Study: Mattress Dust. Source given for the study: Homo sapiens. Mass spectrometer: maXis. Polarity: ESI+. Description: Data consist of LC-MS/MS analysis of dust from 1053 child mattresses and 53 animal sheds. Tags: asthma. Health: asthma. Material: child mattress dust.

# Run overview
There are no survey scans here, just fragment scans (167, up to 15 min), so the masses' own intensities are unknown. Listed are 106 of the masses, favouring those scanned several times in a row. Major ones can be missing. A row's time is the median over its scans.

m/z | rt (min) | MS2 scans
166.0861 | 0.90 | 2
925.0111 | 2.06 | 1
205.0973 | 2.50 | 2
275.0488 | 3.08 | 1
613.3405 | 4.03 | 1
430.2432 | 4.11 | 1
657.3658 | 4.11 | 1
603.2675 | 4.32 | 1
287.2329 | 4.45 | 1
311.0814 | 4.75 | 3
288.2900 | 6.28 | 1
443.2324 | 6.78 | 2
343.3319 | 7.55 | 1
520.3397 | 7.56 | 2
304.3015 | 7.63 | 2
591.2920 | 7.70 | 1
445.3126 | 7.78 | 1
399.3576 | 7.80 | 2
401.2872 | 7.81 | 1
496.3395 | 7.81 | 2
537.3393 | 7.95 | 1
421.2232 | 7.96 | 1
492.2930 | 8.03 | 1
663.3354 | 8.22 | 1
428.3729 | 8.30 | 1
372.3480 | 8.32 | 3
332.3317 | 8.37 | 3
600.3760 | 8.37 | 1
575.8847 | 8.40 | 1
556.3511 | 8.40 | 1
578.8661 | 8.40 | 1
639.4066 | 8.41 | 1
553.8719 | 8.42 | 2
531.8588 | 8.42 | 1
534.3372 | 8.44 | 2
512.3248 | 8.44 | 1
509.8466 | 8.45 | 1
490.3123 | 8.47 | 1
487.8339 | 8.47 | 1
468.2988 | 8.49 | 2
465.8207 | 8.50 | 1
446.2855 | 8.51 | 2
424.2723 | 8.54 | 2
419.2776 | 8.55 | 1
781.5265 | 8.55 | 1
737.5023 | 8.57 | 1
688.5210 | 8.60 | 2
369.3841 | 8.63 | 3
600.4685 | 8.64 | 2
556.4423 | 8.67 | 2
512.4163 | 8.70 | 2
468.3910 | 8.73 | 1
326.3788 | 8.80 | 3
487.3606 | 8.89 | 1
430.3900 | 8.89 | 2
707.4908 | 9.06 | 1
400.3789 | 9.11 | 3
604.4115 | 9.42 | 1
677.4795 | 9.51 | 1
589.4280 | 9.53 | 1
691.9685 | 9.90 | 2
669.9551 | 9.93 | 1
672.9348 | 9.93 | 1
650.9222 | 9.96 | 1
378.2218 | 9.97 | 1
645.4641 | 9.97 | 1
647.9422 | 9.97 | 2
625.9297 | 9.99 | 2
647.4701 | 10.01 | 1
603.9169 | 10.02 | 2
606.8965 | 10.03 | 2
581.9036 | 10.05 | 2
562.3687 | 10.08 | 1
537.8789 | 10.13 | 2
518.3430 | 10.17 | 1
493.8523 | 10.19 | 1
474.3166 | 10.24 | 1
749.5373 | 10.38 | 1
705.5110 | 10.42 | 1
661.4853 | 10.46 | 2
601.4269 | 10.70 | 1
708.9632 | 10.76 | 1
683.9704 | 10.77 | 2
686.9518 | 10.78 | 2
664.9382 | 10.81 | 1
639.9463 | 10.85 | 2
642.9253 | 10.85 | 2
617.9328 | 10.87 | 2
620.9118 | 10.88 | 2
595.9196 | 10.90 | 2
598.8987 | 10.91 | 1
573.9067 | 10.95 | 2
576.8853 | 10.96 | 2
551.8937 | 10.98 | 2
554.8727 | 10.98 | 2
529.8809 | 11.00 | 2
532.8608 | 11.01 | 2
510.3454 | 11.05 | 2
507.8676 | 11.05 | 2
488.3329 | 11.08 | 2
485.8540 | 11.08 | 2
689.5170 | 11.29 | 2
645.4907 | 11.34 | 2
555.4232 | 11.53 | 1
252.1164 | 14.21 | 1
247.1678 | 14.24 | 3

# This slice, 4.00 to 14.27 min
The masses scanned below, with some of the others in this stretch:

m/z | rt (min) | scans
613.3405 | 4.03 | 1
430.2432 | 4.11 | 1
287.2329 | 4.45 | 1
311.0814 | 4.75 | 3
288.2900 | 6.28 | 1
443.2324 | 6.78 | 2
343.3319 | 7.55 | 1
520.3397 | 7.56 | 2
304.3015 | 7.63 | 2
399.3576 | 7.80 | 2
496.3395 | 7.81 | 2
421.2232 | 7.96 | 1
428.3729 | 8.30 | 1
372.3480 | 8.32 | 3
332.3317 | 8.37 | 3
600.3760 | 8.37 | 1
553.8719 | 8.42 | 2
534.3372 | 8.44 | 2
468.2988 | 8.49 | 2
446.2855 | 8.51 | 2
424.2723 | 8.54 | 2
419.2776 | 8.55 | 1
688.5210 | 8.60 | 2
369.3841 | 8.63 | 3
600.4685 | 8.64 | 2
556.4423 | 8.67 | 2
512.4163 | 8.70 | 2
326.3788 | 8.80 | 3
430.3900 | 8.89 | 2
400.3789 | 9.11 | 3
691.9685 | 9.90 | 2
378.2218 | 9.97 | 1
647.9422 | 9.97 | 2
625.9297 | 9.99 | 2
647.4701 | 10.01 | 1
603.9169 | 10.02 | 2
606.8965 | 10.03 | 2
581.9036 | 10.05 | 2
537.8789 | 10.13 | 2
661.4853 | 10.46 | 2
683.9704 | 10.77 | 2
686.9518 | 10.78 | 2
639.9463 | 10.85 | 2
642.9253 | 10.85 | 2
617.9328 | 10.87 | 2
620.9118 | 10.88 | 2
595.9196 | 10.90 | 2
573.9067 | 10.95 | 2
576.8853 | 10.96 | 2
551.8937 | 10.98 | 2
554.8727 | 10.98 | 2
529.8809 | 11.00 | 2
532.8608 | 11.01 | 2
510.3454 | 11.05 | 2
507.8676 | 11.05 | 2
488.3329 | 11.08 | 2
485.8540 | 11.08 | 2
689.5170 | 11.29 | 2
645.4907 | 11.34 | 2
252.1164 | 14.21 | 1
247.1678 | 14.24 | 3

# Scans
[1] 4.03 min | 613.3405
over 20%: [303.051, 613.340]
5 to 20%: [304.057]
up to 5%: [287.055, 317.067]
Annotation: The ion is C26H54NaO14+. This ion alone may not settle the call.

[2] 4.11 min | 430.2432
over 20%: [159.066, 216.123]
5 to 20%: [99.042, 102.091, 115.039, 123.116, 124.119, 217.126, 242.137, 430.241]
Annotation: Likely COC(=O)CCC(=O)OCCN1C(C)(C)CC(OC(=O)CCC(=O)OC)CC1(C)C (C21H35NO8, [M+H]+). (p = 0.78). Class: Carboxylic acids and derivatives.
Assigned peaks:
102.091 = C5H12NO+
115.039 = C5H7O3+
123.116 = C9H15+
159.066 = C7H11O4+
216.123 = C10H18NO4+
242.137 = C12H20NO4+ loss of C9H16O4
430.241 = C21H36NO8+ precursor
Chance of each structure for C21H35NO8 [M+H]+:
0.78 COC(=O)CCC(=O)OCCN1C(C)(C)CC(OC(=O)CCC(=O)OC)CC1(C)C
0.22 not listed

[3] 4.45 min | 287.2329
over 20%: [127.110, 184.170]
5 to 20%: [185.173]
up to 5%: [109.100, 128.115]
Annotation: Likely carboxymethyl-dimethyl-[3-(octanoylamino)propyl]azanium, CCCCCCCC(=O)NCCC[N+](C)(C)CC(=O)[O-] (C15H30N2O3, [M+H]+). (p = 0.82).
Assigned peaks:
127.110 = C8H15O+ loss of C7H16N2O2
184.170 = C11H22NO+ loss of C4H9NO2
Chance of each structure for C15H30N2O3 [M+H]+:
0.82 carboxymethyl-dimethyl-[3-(octanoylamino)propyl]azanium, CCCCCCCC(=O)NCCC[N+](C)(C)CC(=O)[O-]
0.18 not listed

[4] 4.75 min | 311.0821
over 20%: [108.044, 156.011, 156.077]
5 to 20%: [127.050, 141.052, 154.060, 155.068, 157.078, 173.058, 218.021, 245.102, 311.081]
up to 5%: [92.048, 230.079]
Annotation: Likely Sulfadimethoxine, COc1cc(NS(=O)(=O)c2ccc(N)cc2)nc(OC)n1 (C12H14N4O4S, [M+H]+). (p = 0.78). Class: Benzene and substituted derivatives.
Assigned peaks:
92.048 = C6H6N+
108.044 = C6H6NO+
127.050 = C5H7N2O2+ loss of C7H8N2O2S
154.060 = C6H8N3O2+ loss of C6H7NO2S
156.011 = C6H6NO2S+ loss of C6H9N3O2
156.077 = C6H10N3O2+ loss of C6H5NO2S
245.102 = C12H13N4O2+ loss of H2O2S
311.081 = C12H15N4O4S+ precursor
Chance of each structure for C12H14N4O4S [M+H]+:
0.78 Sulfadimethoxine, COc1cc(NS(=O)(=O)c2ccc(N)cc2)nc(OC)n1
0.09 sulphamoprine, COc1cc(OC)nc(NS(=O)(=O)c2ccc(N)cc2)n1
0.05 Sulfadoxine, COc1ncnc(NS(=O)(=O)c2ccc(N)cc2)c1OC
0.08 not listed

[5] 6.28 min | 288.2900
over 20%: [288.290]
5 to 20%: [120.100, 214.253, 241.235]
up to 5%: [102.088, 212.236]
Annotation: The ion is C17H38NO2+. This scan alone may not settle the call.

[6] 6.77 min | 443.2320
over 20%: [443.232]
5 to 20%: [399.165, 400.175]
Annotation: The ion is C28H31N2O3+.

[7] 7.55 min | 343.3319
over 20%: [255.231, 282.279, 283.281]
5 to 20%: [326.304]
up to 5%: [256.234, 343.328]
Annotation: Ion C20H43N2O2+, likely [M+H]+ of C20H42N2O2; structure open. (p = 0.99).
Assigned peaks:
255.231 = C16H31O2+ loss of C4H12N2
282.279 = C18H36NO+ loss of C2H7NO
326.304 = C20H40NO2+ loss of NH3
343.328 = C20H43N2O2+ precursor

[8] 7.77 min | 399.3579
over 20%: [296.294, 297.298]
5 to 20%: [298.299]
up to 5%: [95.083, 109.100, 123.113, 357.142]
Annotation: Likely pendecamaine, CCCCCCCCCCCCCCCC(=O)NCCC[N+](C)(C)CC(=O)[O-] or a close isomer (C23H46N2O3, [M+H]+). (p = 0.80). Class: Carboxylic acids and derivatives.
Assigned peaks:
296.294 = C19H38NO+ loss of C4H9NO2

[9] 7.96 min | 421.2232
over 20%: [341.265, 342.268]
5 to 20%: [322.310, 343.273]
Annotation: Likely 2-[2-(2-dodecoxyethoxy)ethoxy]ethyl hydrogen sulfate, CCCCCCCCCCCCOCCOCCOCCOS(=O)(=O)O or a close isomer (C18H38O7S, [M+Na]+). (p = 0.73).
Assigned peaks:
341.265 = C18H38NaO4+ loss of SO3

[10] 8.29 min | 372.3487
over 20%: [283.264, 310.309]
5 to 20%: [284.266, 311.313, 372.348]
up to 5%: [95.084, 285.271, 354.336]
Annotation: Ion C22H46NO3+, likely [M+H]+ of C22H45NO3; structure open. (p = 0.82).
Assigned peaks:
283.264 = C18H35O2+ loss of C4H11NO
310.309 = C20H40NO+ loss of C2H6O2
354.336 = C22H44NO2+ loss of H2O
372.348 = C22H46NO3+ precursor
Chance of each structure for C22H46NO3 [M]+:
0.11 2-hexadecanoyloxyethyl-(2-hydroxyethyl)-dimethylazanium, CCCCCCCCCCCCCCCC(=O)OCC[N+](C)(C)CCO
0.89 not listed

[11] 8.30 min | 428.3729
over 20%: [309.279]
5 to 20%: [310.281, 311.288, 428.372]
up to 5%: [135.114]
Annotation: [M]+ of C25H50NO4; a weak lead is CCCCCCCCC=CCCCCCCCC(=O)OCC[N+](C)(CCO)CCO or something close to it. (p = 0.59).
Assigned peaks:
309.279 = C20H37O2+ loss of C5H13NO2
428.372 = C25H50NO4+ precursor

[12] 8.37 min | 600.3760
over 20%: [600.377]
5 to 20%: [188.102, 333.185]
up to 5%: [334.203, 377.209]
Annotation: Tentative composition C32H50N5O6+. (p = 0.53).
Assigned peaks:
188.102 = C7H14N3O3+
600.377 = C32H50N5O6+ precursor
Chance of each structure for C32H49N5O6 [M+H]+:
0.12 CC(C)N1CCC2CC(=O)NCCOCCOCC(=O)N(C3CCN(C(=O)c4ccccc4)CC3)CC(=O)NCCC2C1
0.03 CC(C)NCCC1CN2CCC1CC(=O)NCCOCCOCC(=O)N(C1CCN(C(=O)c3ccccc3)CC1)CC2=O
0.85 not listed

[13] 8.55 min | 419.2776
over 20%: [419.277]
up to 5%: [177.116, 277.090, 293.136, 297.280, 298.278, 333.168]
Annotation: Tentative composition C23H40NaO5+. This ion alone may not settle the call. (p = 0.75).
Assigned peaks:
293.136 = C14H22NaO5+ loss of C9H18
297.280 = C19H37O2+ loss of C4H3NaO3
333.168 = C17H26NaO5+ loss of C6H14
419.277 = C23H40NaO5+ precursor

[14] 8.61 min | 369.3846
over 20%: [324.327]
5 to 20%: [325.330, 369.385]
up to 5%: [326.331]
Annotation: Likely Stearamidopropyl dimethylamine, CCCCCCCCCCCCCCCCCC(=O)NCCCN(C)C or a close isomer (C23H48N2O, [M+H]+). (p = 0.80). Class: Fatty Acyls.
Assigned peaks:
324.327 = C21H42NO+ loss of C2H7N
369.385 = C23H49N2O+ precursor

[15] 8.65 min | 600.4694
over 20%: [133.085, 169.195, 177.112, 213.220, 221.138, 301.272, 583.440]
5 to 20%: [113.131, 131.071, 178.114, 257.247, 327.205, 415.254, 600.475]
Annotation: [M+NH4]+ of C30H62O10; a weak lead is Polidocanol, CCCCCCCCCCCCOCCOCCOCCOCCOCCOCCOCCOCCOCCO or something close to it. (p = 0.57). Class: Organooxygen compounds.
Assigned peaks:
113.131 = C8H17+
131.071 = C6H11O3+
133.085 = C6H13O3+
169.195 = C12H25+
213.220 = C14H29O+
221.138 = C10H21O5+
257.247 = C16H33O2+
301.272 = C18H37O3+
415.254 = C18H39O10+ loss of C12H27N
583.440 = C30H63O10+ loss of NH3
600.475 = C30H66NO10+ precursor

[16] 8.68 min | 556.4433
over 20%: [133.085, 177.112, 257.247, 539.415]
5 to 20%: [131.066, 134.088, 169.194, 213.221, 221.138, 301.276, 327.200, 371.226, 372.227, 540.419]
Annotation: [M+NH4]+ of C28H58O9; a weak lead is Octaethylene glycol monododecyl ether, CCCCCCCCCCCCOCCOCCOCCOCCOCCOCCOCCOCCO or something close to it. (p = 0.60). Class: Organooxygen compounds.
Assigned peaks:
133.085 = C6H13O3+
169.194 = C12H25+
213.221 = C14H29O+
221.138 = C10H21O5+
257.247 = C16H33O2+
327.200 = C14H31O8+
371.226 = C16H35O9+ loss of C12H27N
539.415 = C28H59O9+ loss of NH3

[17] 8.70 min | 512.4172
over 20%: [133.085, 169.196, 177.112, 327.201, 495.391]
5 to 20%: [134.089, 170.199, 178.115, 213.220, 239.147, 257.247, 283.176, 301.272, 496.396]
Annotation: [M+NH4]+ of C26H54O8; a weak lead is Dodecylheptaglycol, CCCCCCCCCCCCOCCOCCOCCOCCOCCOCCOCCO or something close to it. (p = 0.64). Class: Organooxygen compounds.
Assigned peaks:
133.085 = C6H13O3+
169.196 = C12H25+
213.220 = C14H29O+
239.147 = C10H23O6+
257.247 = C16H33O2+
283.176 = C12H27O7+
327.201 = C14H31O8+ loss of C12H27N
495.391 = C26H55O8+ loss of NH3

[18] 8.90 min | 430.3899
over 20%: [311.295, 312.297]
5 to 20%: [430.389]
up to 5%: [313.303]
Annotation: [M]+ of C25H52NO4; a weak lead is bis(2-hydroxyethyl)-methyl-(2-octadecanoyloxyethyl)azanium, CCCCCCCCCCCCCCCCCC(=O)OCC[N+](C)(CCO)CCO or something close to it. (p = 0.62).
Assigned peaks:
311.295 = C20H39O2+ loss of C5H13NO2
430.389 = C25H52NO4+ precursor

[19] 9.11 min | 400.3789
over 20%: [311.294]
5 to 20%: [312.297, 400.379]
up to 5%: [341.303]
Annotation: [M]+ of C24H50NO3; a weak lead is 2-hydroxyethyl-dimethyl-(2-octadecanoyloxyethyl)azanium, CCCCCCCCCCCCCCCCCC(=O)OCC[N+](C)(C)CCO or something close to it. (p = 0.59).
Assigned peaks:
311.294 = C20H39O2+ loss of C4H11NO
400.379 = C24H50NO3+ precursor

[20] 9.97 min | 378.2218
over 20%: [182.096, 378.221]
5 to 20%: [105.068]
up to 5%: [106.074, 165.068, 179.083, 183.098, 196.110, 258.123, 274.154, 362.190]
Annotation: [M+H]+ of C28H27N; best candidate, uncertain: 4-(1-phenylethyl)-N-[4-(1-phenylethyl)phenyl]aniline, CC(c1ccccc1)c1ccc(Nc2ccc(C(C)c3ccccc3)cc2)cc1. (p = 0.67).
Assigned peaks:
105.068 = C8H9+
165.068 = C13H9+
182.096 = C13H12N+ loss of C15H16
196.110 = C14H14N+ loss of C14H14
362.190 = C27H24N+ loss of CH4
378.221 = C28H28N+ precursor
Chance of each structure for C28H27N [M+H]+:
0.67 4-(1-phenylethyl)-N-[4-(1-phenylethyl)phenyl]aniline, CC(c1ccccc1)c1ccc(Nc2ccc(C(C)c3ccccc3)cc2)cc1
0.33 not listed

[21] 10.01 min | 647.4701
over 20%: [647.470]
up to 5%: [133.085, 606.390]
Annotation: Ion C33H68NaO10+, likely [M+Na]+ of C33H68O10; structure open. This scan alone may not settle the call. (p = 0.72).
Assigned peaks:
133.085 = C6H13O3+
647.470 = C33H68NaO10+ precursor
Chance of each structure for C33H68O10 [M+Na]+:
0.17 CCCCCCCCCCCCCCCOCCOCCOCCOCCOCCOCCOCCOCCOCCO
0.07 CCCCCCCCCCCCOCC(C)OCC(C)OCC(C)OCCOCCOCCOCCOCCOCCO
0.06 CCCCCCCCCCCCCOCCOCCOCCOCCOCCOCCOCCOCCOCCOCC
0.70 not listed

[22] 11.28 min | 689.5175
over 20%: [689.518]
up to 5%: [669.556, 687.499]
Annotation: Tentative composition C38H74O8P+. This scan alone may not settle the call.

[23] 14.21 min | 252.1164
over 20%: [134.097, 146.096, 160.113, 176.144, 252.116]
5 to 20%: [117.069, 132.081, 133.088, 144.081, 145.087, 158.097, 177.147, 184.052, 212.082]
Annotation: Tentative formulas, best first: C12H18N3OS+, score 0.31. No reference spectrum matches.

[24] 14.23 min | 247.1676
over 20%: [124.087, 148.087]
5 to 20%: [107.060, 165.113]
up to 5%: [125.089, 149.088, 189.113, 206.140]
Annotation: Tentative composition C12H19N6+. (p = 0.74).
Assigned peaks:
107.060 = C6H7N2+ loss of C6H12N4
124.087 = C6H10N3+ loss of C6H9N3
148.087 = C8H10N3+ loss of C4H9N3
165.113 = C8H13N4+ loss of C4H6N2
189.113 = C10H13N4+ loss of C2H6N2

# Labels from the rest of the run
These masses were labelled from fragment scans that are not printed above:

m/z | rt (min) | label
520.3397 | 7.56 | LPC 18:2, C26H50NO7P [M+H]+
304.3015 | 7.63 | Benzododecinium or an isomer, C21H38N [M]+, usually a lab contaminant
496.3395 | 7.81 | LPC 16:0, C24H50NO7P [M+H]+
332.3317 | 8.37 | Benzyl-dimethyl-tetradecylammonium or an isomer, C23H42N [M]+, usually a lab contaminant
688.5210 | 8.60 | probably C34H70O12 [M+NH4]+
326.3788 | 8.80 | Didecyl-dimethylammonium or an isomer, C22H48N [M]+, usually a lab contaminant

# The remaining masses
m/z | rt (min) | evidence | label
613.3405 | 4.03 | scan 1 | probably C26H54NaO14+
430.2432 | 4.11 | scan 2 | likely COC(=O)CCC(=O)OCCN1C(C)(C)CC(OC(=O)CCC(=O)OC)CC1(C)C, C21H35NO8 [M+H]+, usually a lab contaminant
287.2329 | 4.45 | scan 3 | likely carboxymethyl-dimethyl-[3-(octanoylamino)propyl]azanium, C15H30N2O3 [M+H]+, usually a lab contaminant
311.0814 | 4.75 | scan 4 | likely Sulfadimethoxine, C12H14N4O4S [M+H]+, often an added standard
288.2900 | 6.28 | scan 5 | probably C17H38NO2+
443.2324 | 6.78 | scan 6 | probably C28H31N2O3+
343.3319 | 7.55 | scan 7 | probably C20H42N2O2 [M+H]+
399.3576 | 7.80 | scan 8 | likely pendecamaine or an isomer, C23H46N2O3 [M+H]+, usually a lab contaminant
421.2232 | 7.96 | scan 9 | likely 2-[2-(2-dodecoxyethoxy)ethoxy]ethyl hydrogen sulfate or an isomer, C18H38O7S [M+Na]+, usually a lab contaminant
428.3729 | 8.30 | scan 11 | tentatively CCCCCCCCC=CCCCCCCCC(=O)OCC[N+](C)(CCO)CCO or an isomer, C25H50NO4 [M]+, usually a lab contaminant
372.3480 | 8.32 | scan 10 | probably C22H45NO3 [M+H]+
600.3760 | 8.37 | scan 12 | tentatively C32H50N5O6+
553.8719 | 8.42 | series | probably an ethoxylated polymer, one of a series 44.026 Da apart in neutral mass
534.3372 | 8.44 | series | probably an ethoxylated polymer, one of a series 44.026 Da apart in neutral mass
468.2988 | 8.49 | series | probably an ethoxylated polymer, one of a series 44.026 Da apart in neutral mass
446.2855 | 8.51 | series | probably an ethoxylated polymer, one of a series 44.026 Da apart in neutral mass
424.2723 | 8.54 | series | probably an ethoxylated polymer, one of a series 44.026 Da apart in neutral mass
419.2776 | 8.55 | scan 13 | tentatively C23H40NaO5+
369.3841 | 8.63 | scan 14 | likely Stearamidopropyl dimethylamine or an isomer, C23H48N2O [M+H]+, usually a lab contaminant
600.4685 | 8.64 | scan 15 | tentatively Polidocanol or an isomer, C30H62O10 [M+NH4]+, usually a lab contaminant
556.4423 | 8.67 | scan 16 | tentatively Octaethylene glycol monododecyl ether or an isomer, C28H58O9 [M+NH4]+, usually a lab contaminant
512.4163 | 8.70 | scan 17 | tentatively Dodecylheptaglycol or an isomer, C26H54O8 [M+NH4]+, usually a lab contaminant
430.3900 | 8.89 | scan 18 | tentatively bis(2-hydroxyethyl)-methyl-(2-octadecanoyloxyethyl)azanium or an isomer, C25H52NO4 [M]+, usually a lab contaminant
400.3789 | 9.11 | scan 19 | tentatively 2-hydroxyethyl-dimethyl-(2-octadecanoyloxyethyl)azanium or an isomer, C24H50NO3 [M]+, usually a lab contaminant
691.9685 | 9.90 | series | probably an ethoxylated polymer, one of a series 44.026 Da apart in neutral mass
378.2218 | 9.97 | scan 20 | tentatively 4-(1-phenylethyl)-N-[4-(1-phenylethyl)phenyl]aniline, C28H27N [M+H]+, usually a lab contaminant
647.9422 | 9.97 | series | probably an ethoxylated polymer, one of a series 44.026 Da apart in neutral mass
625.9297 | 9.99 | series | probably an ethoxylated polymer, one of a series 44.026 Da apart in neutral mass
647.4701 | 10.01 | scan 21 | probably C33H68O10 [M+Na]+
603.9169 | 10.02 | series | probably an ethoxylated polymer, one of a series 44.026 Da apart in neutral mass
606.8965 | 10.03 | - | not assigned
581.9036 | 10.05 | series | probably an ethoxylated polymer, one of a series 44.026 Da apart in neutral mass
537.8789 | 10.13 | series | probably an ethoxylated polymer, one of a series 44.026 Da apart in neutral mass
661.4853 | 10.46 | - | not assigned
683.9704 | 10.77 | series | probably an ethoxylated polymer, one of a series 44.026 Da apart in neutral mass
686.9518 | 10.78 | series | probably an ethoxylated polymer, one of a series 44.026 Da apart in neutral mass
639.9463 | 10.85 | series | probably an ethoxylated polymer, one of a series 44.026 Da apart in neutral mass
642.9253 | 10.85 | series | probably an ethoxylated polymer, one of a series 44.026 Da apart in neutral mass
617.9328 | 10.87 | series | probably an ethoxylated polymer, one of a series 44.026 Da apart in neutral mass
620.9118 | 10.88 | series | probably an ethoxylated polymer, one of a series 44.026 Da apart in neutral mass
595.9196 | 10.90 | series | probably an ethoxylated polymer, one of a series 44.026 Da apart in neutral mass
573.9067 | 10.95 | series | probably an ethoxylated polymer, one of a series 44.026 Da apart in neutral mass
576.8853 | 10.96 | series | probably an ethoxylated polymer, one of a series 44.026 Da apart in neutral mass
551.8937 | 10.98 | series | probably an ethoxylated polymer, one of a series 44.026 Da apart in neutral mass
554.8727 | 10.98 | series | probably an ethoxylated polymer, one of a series 44.026 Da apart in neutral mass
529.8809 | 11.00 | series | probably an ethoxylated polymer, one of a series 44.026 Da apart in neutral mass
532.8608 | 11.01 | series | probably an ethoxylated polymer, one of a series 44.026 Da apart in neutral mass
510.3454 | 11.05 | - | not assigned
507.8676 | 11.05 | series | probably an ethoxylated polymer, one of a series 44.026 Da apart in neutral mass
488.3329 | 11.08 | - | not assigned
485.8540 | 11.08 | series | probably an ethoxylated polymer, one of a series 44.026 Da apart in neutral mass
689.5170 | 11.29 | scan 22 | tentatively C38H74O8P+
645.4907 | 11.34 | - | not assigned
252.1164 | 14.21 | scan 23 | not assigned
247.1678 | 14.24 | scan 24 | tentatively C12H19N6+